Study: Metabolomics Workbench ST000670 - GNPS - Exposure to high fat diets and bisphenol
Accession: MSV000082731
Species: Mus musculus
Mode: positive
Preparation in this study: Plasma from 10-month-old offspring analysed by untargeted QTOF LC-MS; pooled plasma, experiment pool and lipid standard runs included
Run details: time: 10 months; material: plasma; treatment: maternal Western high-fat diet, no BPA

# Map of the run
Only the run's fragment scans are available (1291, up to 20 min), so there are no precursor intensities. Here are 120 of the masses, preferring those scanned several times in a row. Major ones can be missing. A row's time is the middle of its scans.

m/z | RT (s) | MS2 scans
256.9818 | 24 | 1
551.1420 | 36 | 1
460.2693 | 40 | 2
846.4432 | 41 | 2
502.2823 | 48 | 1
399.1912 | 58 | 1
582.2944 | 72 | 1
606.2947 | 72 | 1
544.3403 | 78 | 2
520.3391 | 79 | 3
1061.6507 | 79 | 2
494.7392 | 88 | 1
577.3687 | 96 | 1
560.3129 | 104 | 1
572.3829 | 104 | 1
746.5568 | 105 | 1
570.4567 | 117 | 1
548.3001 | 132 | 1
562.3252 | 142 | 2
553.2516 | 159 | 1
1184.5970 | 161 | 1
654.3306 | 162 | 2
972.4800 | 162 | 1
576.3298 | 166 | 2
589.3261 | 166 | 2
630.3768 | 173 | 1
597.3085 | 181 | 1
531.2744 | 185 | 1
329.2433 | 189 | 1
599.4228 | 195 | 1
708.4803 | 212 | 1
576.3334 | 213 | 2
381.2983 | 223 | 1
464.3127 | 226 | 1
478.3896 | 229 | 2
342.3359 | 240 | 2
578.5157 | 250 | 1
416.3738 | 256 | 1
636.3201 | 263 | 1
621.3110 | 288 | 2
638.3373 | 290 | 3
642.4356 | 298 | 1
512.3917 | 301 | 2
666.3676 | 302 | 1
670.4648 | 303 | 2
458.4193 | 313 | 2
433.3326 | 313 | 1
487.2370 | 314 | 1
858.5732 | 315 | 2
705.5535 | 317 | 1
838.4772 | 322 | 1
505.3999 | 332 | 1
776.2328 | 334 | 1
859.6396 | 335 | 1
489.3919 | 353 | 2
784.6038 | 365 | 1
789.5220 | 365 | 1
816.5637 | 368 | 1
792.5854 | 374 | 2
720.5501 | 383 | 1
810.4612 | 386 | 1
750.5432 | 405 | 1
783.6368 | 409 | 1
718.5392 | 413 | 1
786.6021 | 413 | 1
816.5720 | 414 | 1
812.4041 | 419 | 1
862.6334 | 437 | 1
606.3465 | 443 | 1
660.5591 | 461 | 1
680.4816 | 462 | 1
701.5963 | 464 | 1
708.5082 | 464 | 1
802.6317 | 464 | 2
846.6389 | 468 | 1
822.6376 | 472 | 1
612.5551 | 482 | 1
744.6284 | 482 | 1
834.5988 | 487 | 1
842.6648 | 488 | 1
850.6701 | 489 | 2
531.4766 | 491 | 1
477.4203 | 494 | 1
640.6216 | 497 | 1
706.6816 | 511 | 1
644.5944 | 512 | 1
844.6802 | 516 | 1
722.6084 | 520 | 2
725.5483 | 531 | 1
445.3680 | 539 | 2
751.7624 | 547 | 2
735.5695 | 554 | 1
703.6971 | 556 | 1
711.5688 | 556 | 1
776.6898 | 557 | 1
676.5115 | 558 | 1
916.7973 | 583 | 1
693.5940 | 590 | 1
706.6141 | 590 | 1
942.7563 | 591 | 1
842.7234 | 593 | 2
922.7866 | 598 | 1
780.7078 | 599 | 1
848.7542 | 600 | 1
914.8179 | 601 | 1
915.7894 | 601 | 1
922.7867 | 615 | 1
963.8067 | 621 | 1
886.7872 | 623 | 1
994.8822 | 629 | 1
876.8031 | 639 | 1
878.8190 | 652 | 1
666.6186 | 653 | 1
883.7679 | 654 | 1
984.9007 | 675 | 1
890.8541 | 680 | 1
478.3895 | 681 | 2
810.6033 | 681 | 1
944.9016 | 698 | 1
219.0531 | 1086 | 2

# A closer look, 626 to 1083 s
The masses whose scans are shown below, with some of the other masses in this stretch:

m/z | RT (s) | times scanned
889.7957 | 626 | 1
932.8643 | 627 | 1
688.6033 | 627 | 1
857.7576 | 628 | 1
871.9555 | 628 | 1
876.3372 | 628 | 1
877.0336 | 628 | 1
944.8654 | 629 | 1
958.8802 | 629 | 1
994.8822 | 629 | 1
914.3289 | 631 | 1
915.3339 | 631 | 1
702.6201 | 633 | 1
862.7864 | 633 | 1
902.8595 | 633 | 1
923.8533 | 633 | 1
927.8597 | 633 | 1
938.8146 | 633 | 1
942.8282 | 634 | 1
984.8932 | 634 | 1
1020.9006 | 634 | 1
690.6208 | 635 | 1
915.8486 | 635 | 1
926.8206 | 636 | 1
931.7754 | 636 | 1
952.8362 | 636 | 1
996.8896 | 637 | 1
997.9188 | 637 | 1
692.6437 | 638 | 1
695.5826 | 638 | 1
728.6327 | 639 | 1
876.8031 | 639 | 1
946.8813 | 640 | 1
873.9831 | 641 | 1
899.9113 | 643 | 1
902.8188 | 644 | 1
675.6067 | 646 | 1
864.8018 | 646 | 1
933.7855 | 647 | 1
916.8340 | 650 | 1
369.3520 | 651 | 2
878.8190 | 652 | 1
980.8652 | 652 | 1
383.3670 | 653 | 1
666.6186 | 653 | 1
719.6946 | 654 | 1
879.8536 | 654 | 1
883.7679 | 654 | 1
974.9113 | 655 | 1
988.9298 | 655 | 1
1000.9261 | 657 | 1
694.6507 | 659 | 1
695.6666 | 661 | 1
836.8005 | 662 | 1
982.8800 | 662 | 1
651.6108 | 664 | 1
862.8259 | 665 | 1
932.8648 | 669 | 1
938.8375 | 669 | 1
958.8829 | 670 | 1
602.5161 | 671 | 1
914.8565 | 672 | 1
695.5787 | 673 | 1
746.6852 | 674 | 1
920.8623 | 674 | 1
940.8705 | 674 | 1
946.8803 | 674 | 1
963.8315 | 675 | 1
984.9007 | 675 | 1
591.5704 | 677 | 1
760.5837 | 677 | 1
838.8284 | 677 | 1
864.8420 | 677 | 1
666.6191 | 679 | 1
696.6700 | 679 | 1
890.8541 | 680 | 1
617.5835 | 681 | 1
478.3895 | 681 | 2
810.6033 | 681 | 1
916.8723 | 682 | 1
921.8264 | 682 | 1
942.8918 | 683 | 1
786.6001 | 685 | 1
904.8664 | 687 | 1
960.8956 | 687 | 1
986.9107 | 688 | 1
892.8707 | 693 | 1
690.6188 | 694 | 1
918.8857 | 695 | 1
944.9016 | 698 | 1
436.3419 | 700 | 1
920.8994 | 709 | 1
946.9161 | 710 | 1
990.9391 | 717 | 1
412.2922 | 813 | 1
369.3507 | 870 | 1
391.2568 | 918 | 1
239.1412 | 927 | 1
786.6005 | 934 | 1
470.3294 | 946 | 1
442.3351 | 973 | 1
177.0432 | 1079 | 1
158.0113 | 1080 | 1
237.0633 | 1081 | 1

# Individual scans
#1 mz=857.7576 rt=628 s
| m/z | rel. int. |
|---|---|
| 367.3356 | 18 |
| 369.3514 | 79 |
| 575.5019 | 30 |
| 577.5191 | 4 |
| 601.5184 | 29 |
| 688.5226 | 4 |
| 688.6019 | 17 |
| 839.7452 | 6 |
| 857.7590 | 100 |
Ion formula probably C55H101O6+.
Peak formulas, by exact mass: 367.3356: C27H43+; 369.3514: C27H45+; 575.5019: C37H67O4+; 577.5191: C37H69O4+; 601.5184: C39H69O4+; 688.6019: C44H80O5+•; 839.7452: C55H99O5+; 857.7590: C55H101O6+ precursor

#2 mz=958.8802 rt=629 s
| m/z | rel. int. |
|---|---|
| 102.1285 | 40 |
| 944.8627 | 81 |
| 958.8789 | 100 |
Ion formula probably C61H116NO6+.
Peak formulas, by exact mass: 944.8627: C60H114NO6+; 958.8789: C61H116NO6+ precursor

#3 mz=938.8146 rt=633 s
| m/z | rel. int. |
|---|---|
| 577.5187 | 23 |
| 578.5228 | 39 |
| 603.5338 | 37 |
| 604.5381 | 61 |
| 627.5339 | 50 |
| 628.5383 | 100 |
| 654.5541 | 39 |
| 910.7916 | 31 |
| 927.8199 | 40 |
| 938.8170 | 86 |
Level 3: TG 57:6 | C60H104O6 | [M+NH4]+.
Peak formulas, by exact mass: 577.5187: C37H69O4+; 603.5338: C39H71O4+; 627.5339: C41H71O4+; 938.8170: C60H108NO6+ precursor

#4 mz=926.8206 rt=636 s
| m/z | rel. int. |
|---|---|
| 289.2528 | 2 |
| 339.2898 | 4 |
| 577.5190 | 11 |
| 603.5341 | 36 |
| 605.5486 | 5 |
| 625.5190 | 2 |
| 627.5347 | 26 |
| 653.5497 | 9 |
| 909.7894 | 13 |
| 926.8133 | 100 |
triacylglycerol; TG 56:5; C59H104O6; [M+NH4]+.
Peak formulas, by exact mass: 289.2528: C20H33O+; 339.2898: C21H39O3+; 577.5190: C37H69O4+; 603.5341: C39H71O4+; 605.5486: C39H73O4+; 625.5190: C41H69O4+; 627.5347: C41H71O4+; 653.5497: C43H73O4+; 909.7894: C59H105O6+; 926.8133: C59H108NO6+ precursor

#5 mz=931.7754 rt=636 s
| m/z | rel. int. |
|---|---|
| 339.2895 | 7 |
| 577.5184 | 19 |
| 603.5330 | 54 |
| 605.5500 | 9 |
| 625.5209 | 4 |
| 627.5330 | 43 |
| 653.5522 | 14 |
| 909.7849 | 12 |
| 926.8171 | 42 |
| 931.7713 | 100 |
Appears at about the same time as scan 4, and the two masses fit one molecule, C59H104O6, as [M+NH4]+ there and [M+Na]+ here. The ion is then C59H104NaO6+.
Peak formulas, by exact mass: 339.2895: C21H39O3+; 625.5209: C41H69O4+; 653.5522: C43H73O4+; 931.7713: C59H104NaO6+ precursor

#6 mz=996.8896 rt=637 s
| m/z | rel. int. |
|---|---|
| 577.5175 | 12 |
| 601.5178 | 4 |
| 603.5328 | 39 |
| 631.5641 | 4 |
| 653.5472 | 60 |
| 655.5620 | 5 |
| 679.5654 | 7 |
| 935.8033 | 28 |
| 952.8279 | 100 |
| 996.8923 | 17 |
Ion formula probably C64H118NO6+. Class: Glycerolipids.
Peak formulas, by exact mass: 577.5175: C37H69O4+; 603.5328: C39H71O4+; 631.5641: C41H75O4+; 653.5472: C43H73O4+; 952.8279: C61H110NO6+; 996.8923: C64H118NO6+ precursor

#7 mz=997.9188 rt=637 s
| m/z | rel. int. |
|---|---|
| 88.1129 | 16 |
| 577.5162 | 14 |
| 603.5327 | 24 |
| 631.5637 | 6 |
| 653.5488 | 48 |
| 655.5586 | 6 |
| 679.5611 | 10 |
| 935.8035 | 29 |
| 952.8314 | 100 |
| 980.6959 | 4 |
Ion formula probably C65H121O6+. Some main peaks are unassigned, so the spectrum may be mixed.

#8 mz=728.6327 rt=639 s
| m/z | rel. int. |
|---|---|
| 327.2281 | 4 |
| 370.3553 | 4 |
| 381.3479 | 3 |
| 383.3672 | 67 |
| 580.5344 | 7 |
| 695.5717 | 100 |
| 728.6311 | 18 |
The ion is C50H82NO2+. Some main peaks are unassigned, so the spectrum may be mixed.

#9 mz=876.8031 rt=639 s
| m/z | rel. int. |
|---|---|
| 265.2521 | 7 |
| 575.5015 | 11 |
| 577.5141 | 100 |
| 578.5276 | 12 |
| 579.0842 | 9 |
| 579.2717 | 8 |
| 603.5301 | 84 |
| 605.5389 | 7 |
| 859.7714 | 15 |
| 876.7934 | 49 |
Ion formula probably C55H106NO6+. This ion alone may not settle the call.

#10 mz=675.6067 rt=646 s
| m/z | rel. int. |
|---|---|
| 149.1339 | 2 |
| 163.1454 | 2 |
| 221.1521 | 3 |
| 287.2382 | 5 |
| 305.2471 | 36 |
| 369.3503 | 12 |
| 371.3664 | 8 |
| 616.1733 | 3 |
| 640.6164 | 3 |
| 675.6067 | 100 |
Ion formula probably C47H79O2+.
Peak formulas, by exact mass: 287.2382: C20H31O+; 305.2471: C20H33O2+; 369.3503: C27H45+; 371.3664: C27H47+; 675.6067: C47H79O2+ precursor

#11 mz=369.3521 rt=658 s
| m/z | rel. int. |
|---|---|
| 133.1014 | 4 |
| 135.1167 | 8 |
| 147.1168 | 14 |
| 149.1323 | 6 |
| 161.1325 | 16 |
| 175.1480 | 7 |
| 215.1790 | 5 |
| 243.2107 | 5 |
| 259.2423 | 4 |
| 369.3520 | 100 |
The ion is C27H45+. Class: Steroids and steroid derivatives.
Peak formulas, by exact mass: 133.1014: C10H13+; 135.1167: C10H15+; 147.1168: C11H15+; 149.1323: C11H17+; 161.1325: C12H17+; 175.1480: C13H19+; 215.1790: C16H23+; 243.2107: C18H27+; 259.2423: C19H31+; 369.3520: C27H45+ precursor

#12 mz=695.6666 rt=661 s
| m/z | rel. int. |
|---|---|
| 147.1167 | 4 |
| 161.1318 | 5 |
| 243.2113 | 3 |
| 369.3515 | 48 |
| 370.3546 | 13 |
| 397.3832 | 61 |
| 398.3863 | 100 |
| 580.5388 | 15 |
By mass alone: 161.1318 C12H17+. Tentative formulas, best first: C43H87N2O4+ 0.27. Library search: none.

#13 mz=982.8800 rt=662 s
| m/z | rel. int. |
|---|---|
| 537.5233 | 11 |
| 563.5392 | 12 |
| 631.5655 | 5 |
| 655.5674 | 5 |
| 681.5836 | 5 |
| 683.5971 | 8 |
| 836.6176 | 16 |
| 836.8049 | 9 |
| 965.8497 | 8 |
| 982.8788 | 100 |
The ion is C63H116NO6+. Class: Glycerolipids.
Peak formulas, by exact mass: 563.5392: C37H71O3+; 631.5655: C41H75O4+; 655.5674: C43H75O4+; 681.5836: C45H77O4+; 683.5971: C45H79O4+; 965.8497: C63H113O6+; 982.8788: C63H116NO6+ precursor

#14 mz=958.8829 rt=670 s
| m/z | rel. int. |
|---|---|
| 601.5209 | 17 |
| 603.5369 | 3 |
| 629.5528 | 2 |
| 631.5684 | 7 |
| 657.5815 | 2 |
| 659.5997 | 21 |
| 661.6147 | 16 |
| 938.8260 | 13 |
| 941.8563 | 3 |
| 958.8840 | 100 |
triacylglycerol; TG 58:3; C61H112O6; [M+NH4]+. Only the total of carbons and double bonds is known.
Peak formulas, by exact mass: 601.5209: C39H69O4+; 603.5369: C39H71O4+; 629.5528: C41H73O4+; 631.5684: C41H75O4+; 657.5815: C43H77O4+; 659.5997: C43H79O4+; 661.6147: C43H81O4+; 941.8563: C61H113O6+; 958.8840: C61H116NO6+ precursor

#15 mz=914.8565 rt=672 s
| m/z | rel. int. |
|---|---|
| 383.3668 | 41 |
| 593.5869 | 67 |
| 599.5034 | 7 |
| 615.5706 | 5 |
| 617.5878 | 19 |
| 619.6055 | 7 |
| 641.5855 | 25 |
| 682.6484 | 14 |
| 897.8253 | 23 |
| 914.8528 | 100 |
The ion is C59H112NO5+. Class: Glycerolipids.
Peak formulas, by exact mass: 383.3668: C28H47+; 593.5869: C39H77O3+; 615.5706: C41H75O3+; 617.5878: C41H77O3+; 619.6055: C41H79O3+; 641.5855: C43H77O3+; 682.6484: C46H84NO2+; 897.8253: C59H109O5+; 914.8528: C59H112NO5+ precursor

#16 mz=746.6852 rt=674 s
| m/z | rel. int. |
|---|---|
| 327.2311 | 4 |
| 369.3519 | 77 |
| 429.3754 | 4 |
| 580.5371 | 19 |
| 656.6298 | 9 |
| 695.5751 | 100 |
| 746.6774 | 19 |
Lipid: CE 24:4 (C51H84O2, [M+NH4]+). The chain is known only by its carbons and double bonds.
Peak formulas, by exact mass: 327.2311: C22H31O2+; 369.3519: C27H45+; 746.6774: C51H88NO2+ precursor

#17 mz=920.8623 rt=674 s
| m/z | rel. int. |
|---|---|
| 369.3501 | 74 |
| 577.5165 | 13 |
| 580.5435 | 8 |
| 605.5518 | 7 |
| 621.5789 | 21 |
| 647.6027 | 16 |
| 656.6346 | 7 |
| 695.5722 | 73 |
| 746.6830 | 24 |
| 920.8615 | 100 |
Level 3: TG 55:1 | C58H110O6 | [M+NH4]+. Sum composition; the individual chains are not resolved.
Peak formulas, by exact mass: 369.3501: C27H45+; 577.5165: C37H69O4+; 605.5518: C39H73O4+; 621.5789: C40H77O4+; 746.6830: C48H90O5+•; 920.8615: C58H114NO6+ precursor

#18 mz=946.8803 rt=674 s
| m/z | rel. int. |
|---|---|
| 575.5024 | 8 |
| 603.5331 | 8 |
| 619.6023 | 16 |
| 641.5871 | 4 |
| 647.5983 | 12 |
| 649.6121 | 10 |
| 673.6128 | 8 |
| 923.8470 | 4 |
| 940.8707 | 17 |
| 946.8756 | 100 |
[M+NH4]+ of TG 57:2, C60H112O6 (rule-based lipid annotation).
Peak formulas, by exact mass: 575.5024: C37H67O4+; 603.5331: C39H71O4+; 619.6023: C41H79O3+; 647.5983: C42H79O4+; 649.6121: C42H81O4+; 673.6128: C44H81O4+; 946.8756: C60H116NO6+ precursor

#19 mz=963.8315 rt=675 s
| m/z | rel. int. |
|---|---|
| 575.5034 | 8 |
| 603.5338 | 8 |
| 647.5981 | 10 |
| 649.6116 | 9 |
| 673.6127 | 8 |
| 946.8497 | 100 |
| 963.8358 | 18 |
Ion formula probably C61H112NaO6+. A better scan would help confirm this. Some main peaks are unassigned, so the spectrum may be mixed.

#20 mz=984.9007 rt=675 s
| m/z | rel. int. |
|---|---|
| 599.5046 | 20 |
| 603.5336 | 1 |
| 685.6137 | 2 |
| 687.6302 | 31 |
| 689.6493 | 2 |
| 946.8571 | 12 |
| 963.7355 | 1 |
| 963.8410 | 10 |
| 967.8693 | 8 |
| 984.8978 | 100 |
The ion is C63H118NO6+. Class: Glycerolipids.
Peak formulas, by exact mass: 599.5046: C39H67O4+; 685.6137: C45H81O4+; 687.6302: C45H83O4+; 967.8693: C63H115O6+; 984.8978: C63H118NO6+ precursor

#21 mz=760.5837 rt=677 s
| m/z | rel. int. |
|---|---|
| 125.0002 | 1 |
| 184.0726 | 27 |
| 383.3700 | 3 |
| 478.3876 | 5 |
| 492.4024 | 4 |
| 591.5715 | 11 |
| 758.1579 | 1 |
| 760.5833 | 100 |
Lipid: PC 34:1 (C42H82NO8P, [M+H]+). Sum composition; the individual chains are not resolved.
Peak formulas, by exact mass: 184.0726: C5H15NO4P+; 478.3876: C29H52NO4+; 591.5715: C39H75O3+; 760.5833: C42H83NO8P+ precursor

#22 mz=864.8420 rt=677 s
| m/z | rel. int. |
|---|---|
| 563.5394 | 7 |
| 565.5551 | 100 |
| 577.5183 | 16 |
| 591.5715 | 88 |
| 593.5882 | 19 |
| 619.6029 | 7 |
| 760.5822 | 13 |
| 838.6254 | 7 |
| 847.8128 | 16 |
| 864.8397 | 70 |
Ion formula probably C55H110NO5+.
Peak formulas, by exact mass: 563.5394: C37H71O3+; 565.5551: C37H73O3+; 591.5715: C39H75O3+; 593.5882: C39H77O3+; 619.6029: C41H79O3+; 847.8128: C55H107O5+; 864.8397: C55H110NO5+ precursor

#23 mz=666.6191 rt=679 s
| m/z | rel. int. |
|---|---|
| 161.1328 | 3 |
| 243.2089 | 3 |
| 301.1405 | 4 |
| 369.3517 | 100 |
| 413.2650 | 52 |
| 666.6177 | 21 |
Fragments are those of a cholesteryl ester. Mass fits CE 18:2, C45H76O2, as [M+NH4]+.
Peak formulas, by exact mass: 369.3517: C27H45+; 666.6177: C45H80NO2+ precursor

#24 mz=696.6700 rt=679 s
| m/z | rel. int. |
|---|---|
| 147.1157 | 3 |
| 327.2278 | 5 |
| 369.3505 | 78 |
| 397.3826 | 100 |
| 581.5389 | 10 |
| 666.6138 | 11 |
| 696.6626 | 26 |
cholesteryl ester; CE 20:1; C47H82O2; [M+NH4]+. The chain is known only by its carbons and double bonds.
Peak formulas, by exact mass: 369.3505: C27H45+; 397.3826: C29H49+; 696.6626: C47H86NO2+ precursor

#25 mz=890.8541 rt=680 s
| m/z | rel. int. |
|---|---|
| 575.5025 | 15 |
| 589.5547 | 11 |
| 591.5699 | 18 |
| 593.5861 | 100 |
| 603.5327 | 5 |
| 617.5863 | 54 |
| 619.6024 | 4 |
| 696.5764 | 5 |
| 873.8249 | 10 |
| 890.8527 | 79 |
Ion formula probably C57H112NO5+.
Peak formulas, by exact mass: 589.5547: C39H73O3+; 591.5699: C39H75O3+; 593.5861: C39H77O3+; 617.5863: C41H77O3+; 873.8249: C57H109O5+; 890.8527: C57H112NO5+ precursor

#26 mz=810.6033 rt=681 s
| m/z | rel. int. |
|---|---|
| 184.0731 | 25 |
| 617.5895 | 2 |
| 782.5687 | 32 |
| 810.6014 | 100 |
Fragments are those of a phosphatidylcholine. Mass fits PC 38:4, C46H84NO8P, as [M+H]+.
Peak formulas, by exact mass: 184.0731: C5H15NO4P+; 782.5687: C44H81NO8P+; 810.6014: C46H85NO8P+ precursor

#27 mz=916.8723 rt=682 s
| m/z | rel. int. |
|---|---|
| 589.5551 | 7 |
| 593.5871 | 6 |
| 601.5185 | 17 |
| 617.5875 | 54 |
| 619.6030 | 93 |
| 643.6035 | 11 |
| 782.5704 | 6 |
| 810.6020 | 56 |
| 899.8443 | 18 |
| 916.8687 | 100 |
Ion formula probably C59H114NO5+.
Peak formulas, by exact mass: 589.5551: C39H73O3+; 593.5871: C39H77O3+; 617.5875: C41H77O3+; 619.6030: C41H79O3+; 643.6035: C43H79O3+; 899.8443: C59H111O5+; 916.8687: C59H114NO5+ precursor

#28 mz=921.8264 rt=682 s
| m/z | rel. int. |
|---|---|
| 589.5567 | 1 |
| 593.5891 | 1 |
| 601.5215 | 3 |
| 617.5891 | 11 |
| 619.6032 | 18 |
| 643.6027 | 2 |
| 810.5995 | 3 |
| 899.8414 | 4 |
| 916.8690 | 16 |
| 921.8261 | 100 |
Ion formula probably C59H110NaO5+.
Peak formulas, by exact mass: 593.5891: C39H77O3+; 601.5215: C39H69O4+; 617.5891: C41H77O3+; 921.8261: C59H110NaO5+ precursor

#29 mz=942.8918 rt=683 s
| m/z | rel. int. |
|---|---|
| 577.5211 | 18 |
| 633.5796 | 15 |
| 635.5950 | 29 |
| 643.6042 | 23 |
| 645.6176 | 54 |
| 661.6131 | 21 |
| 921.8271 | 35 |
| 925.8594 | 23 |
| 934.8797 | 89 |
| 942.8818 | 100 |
Ion formula probably C61H116NO5+.
Peak formulas, by exact mass: 577.5211: C37H69O4+; 633.5796: C41H77O4+; 635.5950: C41H79O4+; 643.6042: C43H79O3+; 645.6176: C43H81O3+; 661.6131: C43H81O4+; 925.8594: C61H113O5+; 942.8818: C61H116NO5+ precursor

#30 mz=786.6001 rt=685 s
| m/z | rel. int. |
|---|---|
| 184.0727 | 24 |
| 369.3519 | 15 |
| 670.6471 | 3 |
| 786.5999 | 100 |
Level 3: PC 36:2 | C44H84NO8P | [M+H]+. Sum composition; the individual chains are not resolved.
Peak formulas, by exact mass: 184.0727: C5H15NO4P+; 369.3519: C27H45+; 786.5999: C44H85NO8P+ precursor

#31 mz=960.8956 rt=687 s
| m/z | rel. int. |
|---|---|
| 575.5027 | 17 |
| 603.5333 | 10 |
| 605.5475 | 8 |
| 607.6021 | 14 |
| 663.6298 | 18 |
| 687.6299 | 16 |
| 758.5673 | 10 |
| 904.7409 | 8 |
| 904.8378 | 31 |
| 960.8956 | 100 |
The ion is C61H118NO6+. Class: Glycerolipids.
Peak formulas, by exact mass: 575.5027: C37H67O4+; 603.5333: C39H71O4+; 605.5475: C39H73O4+; 607.6021: C40H79O3+; 663.6298: C43H83O4+; 687.6299: C45H83O4+; 904.8378: C57H110NO6+; 960.8956: C61H118NO6+ precursor

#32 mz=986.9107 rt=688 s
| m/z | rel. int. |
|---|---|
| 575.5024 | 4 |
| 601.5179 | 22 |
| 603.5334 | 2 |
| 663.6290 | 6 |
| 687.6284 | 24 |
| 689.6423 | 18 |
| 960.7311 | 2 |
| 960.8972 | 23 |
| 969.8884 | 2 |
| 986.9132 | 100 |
The ion is C63H120NO6+. Class: Glycerolipids.
Peak formulas, by exact mass: 575.5024: C37H67O4+; 601.5179: C39H69O4+; 603.5334: C39H71O4+; 663.6290: C43H83O4+; 687.6284: C45H83O4+; 689.6423: C45H85O4+; 960.8972: C61H118NO6+; 969.8884: C63H117O6+; 986.9132: C63H120NO6+ precursor

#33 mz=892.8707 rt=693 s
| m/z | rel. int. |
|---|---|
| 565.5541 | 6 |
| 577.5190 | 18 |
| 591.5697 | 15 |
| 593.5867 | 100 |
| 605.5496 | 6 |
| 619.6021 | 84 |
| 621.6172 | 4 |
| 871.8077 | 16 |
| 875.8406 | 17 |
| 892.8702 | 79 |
Ion formula probably C57H114NO5+.
Peak formulas, by exact mass: 565.5541: C37H73O3+; 591.5697: C39H75O3+; 593.5867: C39H77O3+; 619.6021: C41H79O3+; 875.8406: C57H111O5+; 892.8702: C57H114NO5+ precursor

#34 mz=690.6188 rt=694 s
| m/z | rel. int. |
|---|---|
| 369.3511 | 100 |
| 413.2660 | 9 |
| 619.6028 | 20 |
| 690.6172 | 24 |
The ion is C47H80NO2+. Class: Steroids and steroid derivatives.
Peak formulas, by exact mass: 369.3511: C27H45+; 619.6028: C44H77N+•; 690.6172: C47H80NO2+ precursor

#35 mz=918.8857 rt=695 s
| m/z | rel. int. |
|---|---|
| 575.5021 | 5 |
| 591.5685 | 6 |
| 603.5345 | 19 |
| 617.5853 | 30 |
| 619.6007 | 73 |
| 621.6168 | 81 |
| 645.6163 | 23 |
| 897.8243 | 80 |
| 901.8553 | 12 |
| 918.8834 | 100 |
Ion formula probably C59H116NO5+.
Peak formulas, by exact mass: 591.5685: C39H75O3+; 617.5853: C41H77O3+; 619.6007: C41H79O3+; 621.6168: C41H81O3+; 645.6163: C43H81O3+; 901.8553: C59H113O5+; 918.8834: C59H116NO5+ precursor

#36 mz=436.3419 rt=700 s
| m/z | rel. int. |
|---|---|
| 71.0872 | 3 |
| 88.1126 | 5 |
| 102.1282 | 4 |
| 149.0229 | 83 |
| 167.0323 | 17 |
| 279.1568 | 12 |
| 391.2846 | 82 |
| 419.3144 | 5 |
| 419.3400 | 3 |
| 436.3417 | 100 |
Ion C26H46NO4+, likely [M+NH4]+ of C26H42O4; structure open. Class: Benzene and substituted derivatives.
Peak formulas, by exact mass: 149.0229: C8H5O3+; 391.2846: C24H39O4+; 419.3144: C26H43O4+; 436.3417: C26H46NO4+ precursor

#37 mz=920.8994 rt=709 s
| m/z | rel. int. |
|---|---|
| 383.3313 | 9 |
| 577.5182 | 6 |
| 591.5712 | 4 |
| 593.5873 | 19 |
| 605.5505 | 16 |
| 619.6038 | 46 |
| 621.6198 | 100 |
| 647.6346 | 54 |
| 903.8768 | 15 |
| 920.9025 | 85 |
Ion formula probably C59H118NO5+.
Peak formulas, by exact mass: 383.3313: C27H43O+; 591.5712: C39H75O3+; 593.5873: C39H77O3+; 619.6038: C41H79O3+; 621.6198: C41H81O3+; 647.6346: C43H83O3+; 903.8768: C59H115O5+; 920.9025: C59H118NO5+ precursor

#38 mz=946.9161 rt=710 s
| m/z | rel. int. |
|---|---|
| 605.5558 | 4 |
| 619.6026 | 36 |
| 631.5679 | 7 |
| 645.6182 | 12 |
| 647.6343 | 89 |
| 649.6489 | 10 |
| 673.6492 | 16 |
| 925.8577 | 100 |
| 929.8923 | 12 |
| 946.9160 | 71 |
The ion is C61H120NO5+. Class: Glycerolipids.
Peak formulas, by exact mass: 619.6026: C41H79O3+; 645.6182: C43H81O3+; 647.6343: C43H83O3+; 649.6489: C43H85O3+; 673.6492: C45H85O3+; 929.8923: C61H117O5+; 946.9160: C61H120NO5+ precursor

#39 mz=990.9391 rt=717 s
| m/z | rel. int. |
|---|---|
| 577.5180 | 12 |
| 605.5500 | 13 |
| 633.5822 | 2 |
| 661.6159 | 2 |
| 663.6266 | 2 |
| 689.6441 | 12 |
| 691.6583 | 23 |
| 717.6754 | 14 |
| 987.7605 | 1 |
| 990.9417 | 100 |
triacylglycerol; TG 60:1; C63H120O6; [M+NH4]+. Only the total of carbons and double bonds is known.
Peak formulas, by exact mass: 577.5180: C37H69O4+; 605.5500: C39H73O4+; 633.5822: C41H77O4+; 661.6159: C43H81O4+; 663.6266: C43H83O4+; 689.6441: C45H85O4+; 691.6583: C45H87O4+; 717.6754: C47H89O4+; 990.9417: C63H124NO6+ precursor

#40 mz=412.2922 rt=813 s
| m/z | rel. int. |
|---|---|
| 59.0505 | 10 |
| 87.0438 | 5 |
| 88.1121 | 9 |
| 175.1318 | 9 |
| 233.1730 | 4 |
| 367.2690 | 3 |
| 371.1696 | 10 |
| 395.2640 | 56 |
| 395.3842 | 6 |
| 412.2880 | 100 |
Mass differences fit NH3 to 395.2640. By mass alone: 88.1121 C5H14N+, 87.0438 C4H7O2+. Formula: undetermined. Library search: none.

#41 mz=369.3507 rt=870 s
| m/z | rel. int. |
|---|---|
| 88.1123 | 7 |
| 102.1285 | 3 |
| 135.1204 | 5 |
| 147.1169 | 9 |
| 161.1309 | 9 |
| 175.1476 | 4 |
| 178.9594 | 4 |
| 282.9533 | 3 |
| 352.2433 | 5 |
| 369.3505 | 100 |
Ion formula probably C27H45+. This spectrum alone may not be enough to confirm it.

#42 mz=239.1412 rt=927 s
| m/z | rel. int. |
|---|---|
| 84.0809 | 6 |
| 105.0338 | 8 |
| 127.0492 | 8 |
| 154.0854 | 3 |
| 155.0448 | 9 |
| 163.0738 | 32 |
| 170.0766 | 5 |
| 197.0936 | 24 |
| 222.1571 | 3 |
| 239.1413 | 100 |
Mass differences fit C3H6 to 197.0936. Formula: undetermined. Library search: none.

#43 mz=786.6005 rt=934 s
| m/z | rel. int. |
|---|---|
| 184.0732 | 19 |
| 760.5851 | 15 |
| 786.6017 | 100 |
The ion is C44H85NO8P+. Class: Glycerophospholipids.
Peak formulas, by exact mass: 184.0732: C5H15NO4P+; 760.5851: C42H83NO8P+; 786.6017: C44H85NO8P+ precursor

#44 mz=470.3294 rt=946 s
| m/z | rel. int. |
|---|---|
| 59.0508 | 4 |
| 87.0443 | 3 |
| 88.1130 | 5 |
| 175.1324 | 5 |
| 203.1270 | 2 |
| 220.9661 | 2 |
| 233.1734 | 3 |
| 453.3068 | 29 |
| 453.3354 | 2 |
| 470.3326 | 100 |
By mass alone: 88.1130 C5H14N+, 87.0443 C4H7O2+. Formula: undetermined. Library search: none.

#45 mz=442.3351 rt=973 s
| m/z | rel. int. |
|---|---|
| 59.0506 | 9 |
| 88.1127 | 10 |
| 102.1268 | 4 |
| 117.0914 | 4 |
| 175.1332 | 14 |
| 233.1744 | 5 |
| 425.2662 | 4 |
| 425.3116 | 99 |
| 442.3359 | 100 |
[M+NH4]+ of C21H44O8; probably PPG (7), CC(O)COC(C)COC(C)COC(C)COC(C)COC(C)COC(C)CO or a near isomer. Class: Organooxygen compounds.
Peak formulas, by exact mass: 175.1332: C9H19O3+; 233.1744: C12H25O4+; 425.3116: C21H45O8+; 442.3359: C21H48NO8+ precursor
Possible structures for C21H44O8 [M+NH4]+ (probability): PPG (7), CC(O)COC(C)COC(C)COC(C)COC(C)COC(C)COC(C)CO, p=0.20; CC(O)COCC(C)OCC(C)OCC(C)OCC(C)OCC(C)OCC(C)O, p=0.07; OCCCOCCCOCCCOCCCOCCCOCCCOCCCO, p=0.06; not listed, p=0.67

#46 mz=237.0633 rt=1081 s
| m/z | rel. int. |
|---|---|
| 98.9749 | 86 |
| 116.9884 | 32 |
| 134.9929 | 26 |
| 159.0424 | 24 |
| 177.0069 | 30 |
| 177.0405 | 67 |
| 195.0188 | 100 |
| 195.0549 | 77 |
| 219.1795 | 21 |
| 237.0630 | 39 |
Likely metal adduct ion.

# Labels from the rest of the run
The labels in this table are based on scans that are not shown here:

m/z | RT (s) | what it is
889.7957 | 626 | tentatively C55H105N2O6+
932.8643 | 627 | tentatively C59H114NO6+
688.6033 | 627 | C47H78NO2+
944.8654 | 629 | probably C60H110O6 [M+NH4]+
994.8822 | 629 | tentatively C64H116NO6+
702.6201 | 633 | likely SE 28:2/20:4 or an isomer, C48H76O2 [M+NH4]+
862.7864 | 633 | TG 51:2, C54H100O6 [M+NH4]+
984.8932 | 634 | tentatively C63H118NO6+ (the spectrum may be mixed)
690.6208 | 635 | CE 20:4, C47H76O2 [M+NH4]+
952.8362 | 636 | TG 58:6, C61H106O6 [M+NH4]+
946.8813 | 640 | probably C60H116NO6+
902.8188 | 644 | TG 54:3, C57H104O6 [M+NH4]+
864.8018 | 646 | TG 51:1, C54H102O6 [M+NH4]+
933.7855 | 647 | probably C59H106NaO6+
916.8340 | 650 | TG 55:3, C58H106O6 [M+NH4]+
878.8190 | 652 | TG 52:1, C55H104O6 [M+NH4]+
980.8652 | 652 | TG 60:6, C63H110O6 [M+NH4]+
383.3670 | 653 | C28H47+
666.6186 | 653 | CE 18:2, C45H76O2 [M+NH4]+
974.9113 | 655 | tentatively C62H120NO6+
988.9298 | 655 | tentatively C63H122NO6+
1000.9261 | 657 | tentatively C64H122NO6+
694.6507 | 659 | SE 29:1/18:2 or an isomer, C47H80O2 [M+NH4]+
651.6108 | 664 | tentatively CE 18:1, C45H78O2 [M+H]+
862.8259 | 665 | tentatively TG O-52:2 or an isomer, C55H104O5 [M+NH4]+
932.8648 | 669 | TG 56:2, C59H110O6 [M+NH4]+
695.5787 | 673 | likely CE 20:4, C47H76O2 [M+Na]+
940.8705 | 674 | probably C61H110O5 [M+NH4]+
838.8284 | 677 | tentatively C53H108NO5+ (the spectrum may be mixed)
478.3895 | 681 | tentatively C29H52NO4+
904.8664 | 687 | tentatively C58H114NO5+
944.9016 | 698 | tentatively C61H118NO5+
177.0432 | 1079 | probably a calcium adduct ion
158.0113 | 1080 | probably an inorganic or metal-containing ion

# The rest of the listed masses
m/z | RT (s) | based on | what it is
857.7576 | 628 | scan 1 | tentatively C55H101O6+
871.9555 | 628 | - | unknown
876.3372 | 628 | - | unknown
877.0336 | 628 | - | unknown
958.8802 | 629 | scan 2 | tentatively C61H116NO6+
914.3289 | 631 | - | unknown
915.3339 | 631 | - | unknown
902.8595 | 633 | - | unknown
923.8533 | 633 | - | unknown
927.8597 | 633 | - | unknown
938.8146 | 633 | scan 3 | TG 57:6, C60H104O6 [M+NH4]+
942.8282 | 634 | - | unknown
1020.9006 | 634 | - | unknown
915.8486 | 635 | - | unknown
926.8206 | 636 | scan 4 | TG 56:5, C59H104O6 [M+NH4]+
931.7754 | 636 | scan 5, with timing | probably [M+Na]+ of the molecule that gives 926.8206 (TG 56:5)
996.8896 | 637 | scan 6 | tentatively C64H118NO6+
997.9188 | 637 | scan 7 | tentatively C65H121O6+ (the spectrum may be mixed)
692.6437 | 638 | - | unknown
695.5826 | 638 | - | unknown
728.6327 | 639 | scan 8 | probably C50H82NO2+ (the spectrum may be mixed)
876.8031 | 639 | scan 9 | tentatively C55H106NO6+
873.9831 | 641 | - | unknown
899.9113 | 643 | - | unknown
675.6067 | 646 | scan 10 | tentatively C47H79O2+
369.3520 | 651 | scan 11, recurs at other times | C27H45+ (perhaps background, or a peak's tail)
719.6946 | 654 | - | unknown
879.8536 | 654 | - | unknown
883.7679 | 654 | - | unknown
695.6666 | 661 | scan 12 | unknown
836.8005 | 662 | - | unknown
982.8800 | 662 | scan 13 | C63H116NO6+
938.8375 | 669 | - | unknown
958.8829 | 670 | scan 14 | TG 58:3, C61H112O6 [M+NH4]+
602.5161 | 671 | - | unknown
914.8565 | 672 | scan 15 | C59H112NO5+
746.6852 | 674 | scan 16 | CE 24:4, C51H84O2 [M+NH4]+
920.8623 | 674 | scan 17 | TG 55:1, C58H110O6 [M+NH4]+
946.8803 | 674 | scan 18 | TG 57:2, C60H112O6 [M+NH4]+
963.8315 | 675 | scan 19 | tentatively C61H112NaO6+ (the spectrum may be mixed)
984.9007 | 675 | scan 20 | C63H118NO6+
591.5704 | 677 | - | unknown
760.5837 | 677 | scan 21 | PC 34:1, C42H82NO8P [M+H]+
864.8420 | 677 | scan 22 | tentatively C55H110NO5+
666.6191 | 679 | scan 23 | CE 18:2, C45H76O2 [M+NH4]+
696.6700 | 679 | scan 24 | CE 20:1, C47H82O2 [M+NH4]+
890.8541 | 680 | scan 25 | tentatively C57H112NO5+
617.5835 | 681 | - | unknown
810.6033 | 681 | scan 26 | PC 38:4, C46H84NO8P [M+H]+
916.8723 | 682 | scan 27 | tentatively C59H114NO5+
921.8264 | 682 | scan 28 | tentatively C59H110NaO5+
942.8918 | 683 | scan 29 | tentatively C61H116NO5+
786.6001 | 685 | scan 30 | PC 36:2, C44H84NO8P [M+H]+
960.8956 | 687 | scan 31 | C61H118NO6+
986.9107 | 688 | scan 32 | C63H120NO6+
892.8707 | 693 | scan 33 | tentatively C57H114NO5+
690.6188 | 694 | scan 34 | C47H80NO2+
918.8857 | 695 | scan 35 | tentatively C59H116NO5+
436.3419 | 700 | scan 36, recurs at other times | probably C26H42O4 [M+NH4]+ (perhaps background, or a peak's tail)
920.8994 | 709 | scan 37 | tentatively C59H118NO5+
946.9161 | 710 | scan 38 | C61H120NO5+
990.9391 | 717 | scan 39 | TG 60:1, C63H120O6 [M+NH4]+
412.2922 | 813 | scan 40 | unknown
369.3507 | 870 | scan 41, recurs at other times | tentatively C27H45+ (perhaps background, or a peak's tail)
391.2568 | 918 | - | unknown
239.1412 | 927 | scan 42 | unknown
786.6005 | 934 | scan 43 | C44H85NO8P+
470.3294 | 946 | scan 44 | unknown
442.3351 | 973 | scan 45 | likely PPG (7) or an isomer, C21H44O8 [M+NH4]+, usually a lab contaminant
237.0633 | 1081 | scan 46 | probably a metal adduct ion

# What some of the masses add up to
- At 636 s, 2 masses probably come from one molecule, TG 56:5 (C59H104O6): 926.8206 [M+NH4]+ and 931.7754 [M+Na]+.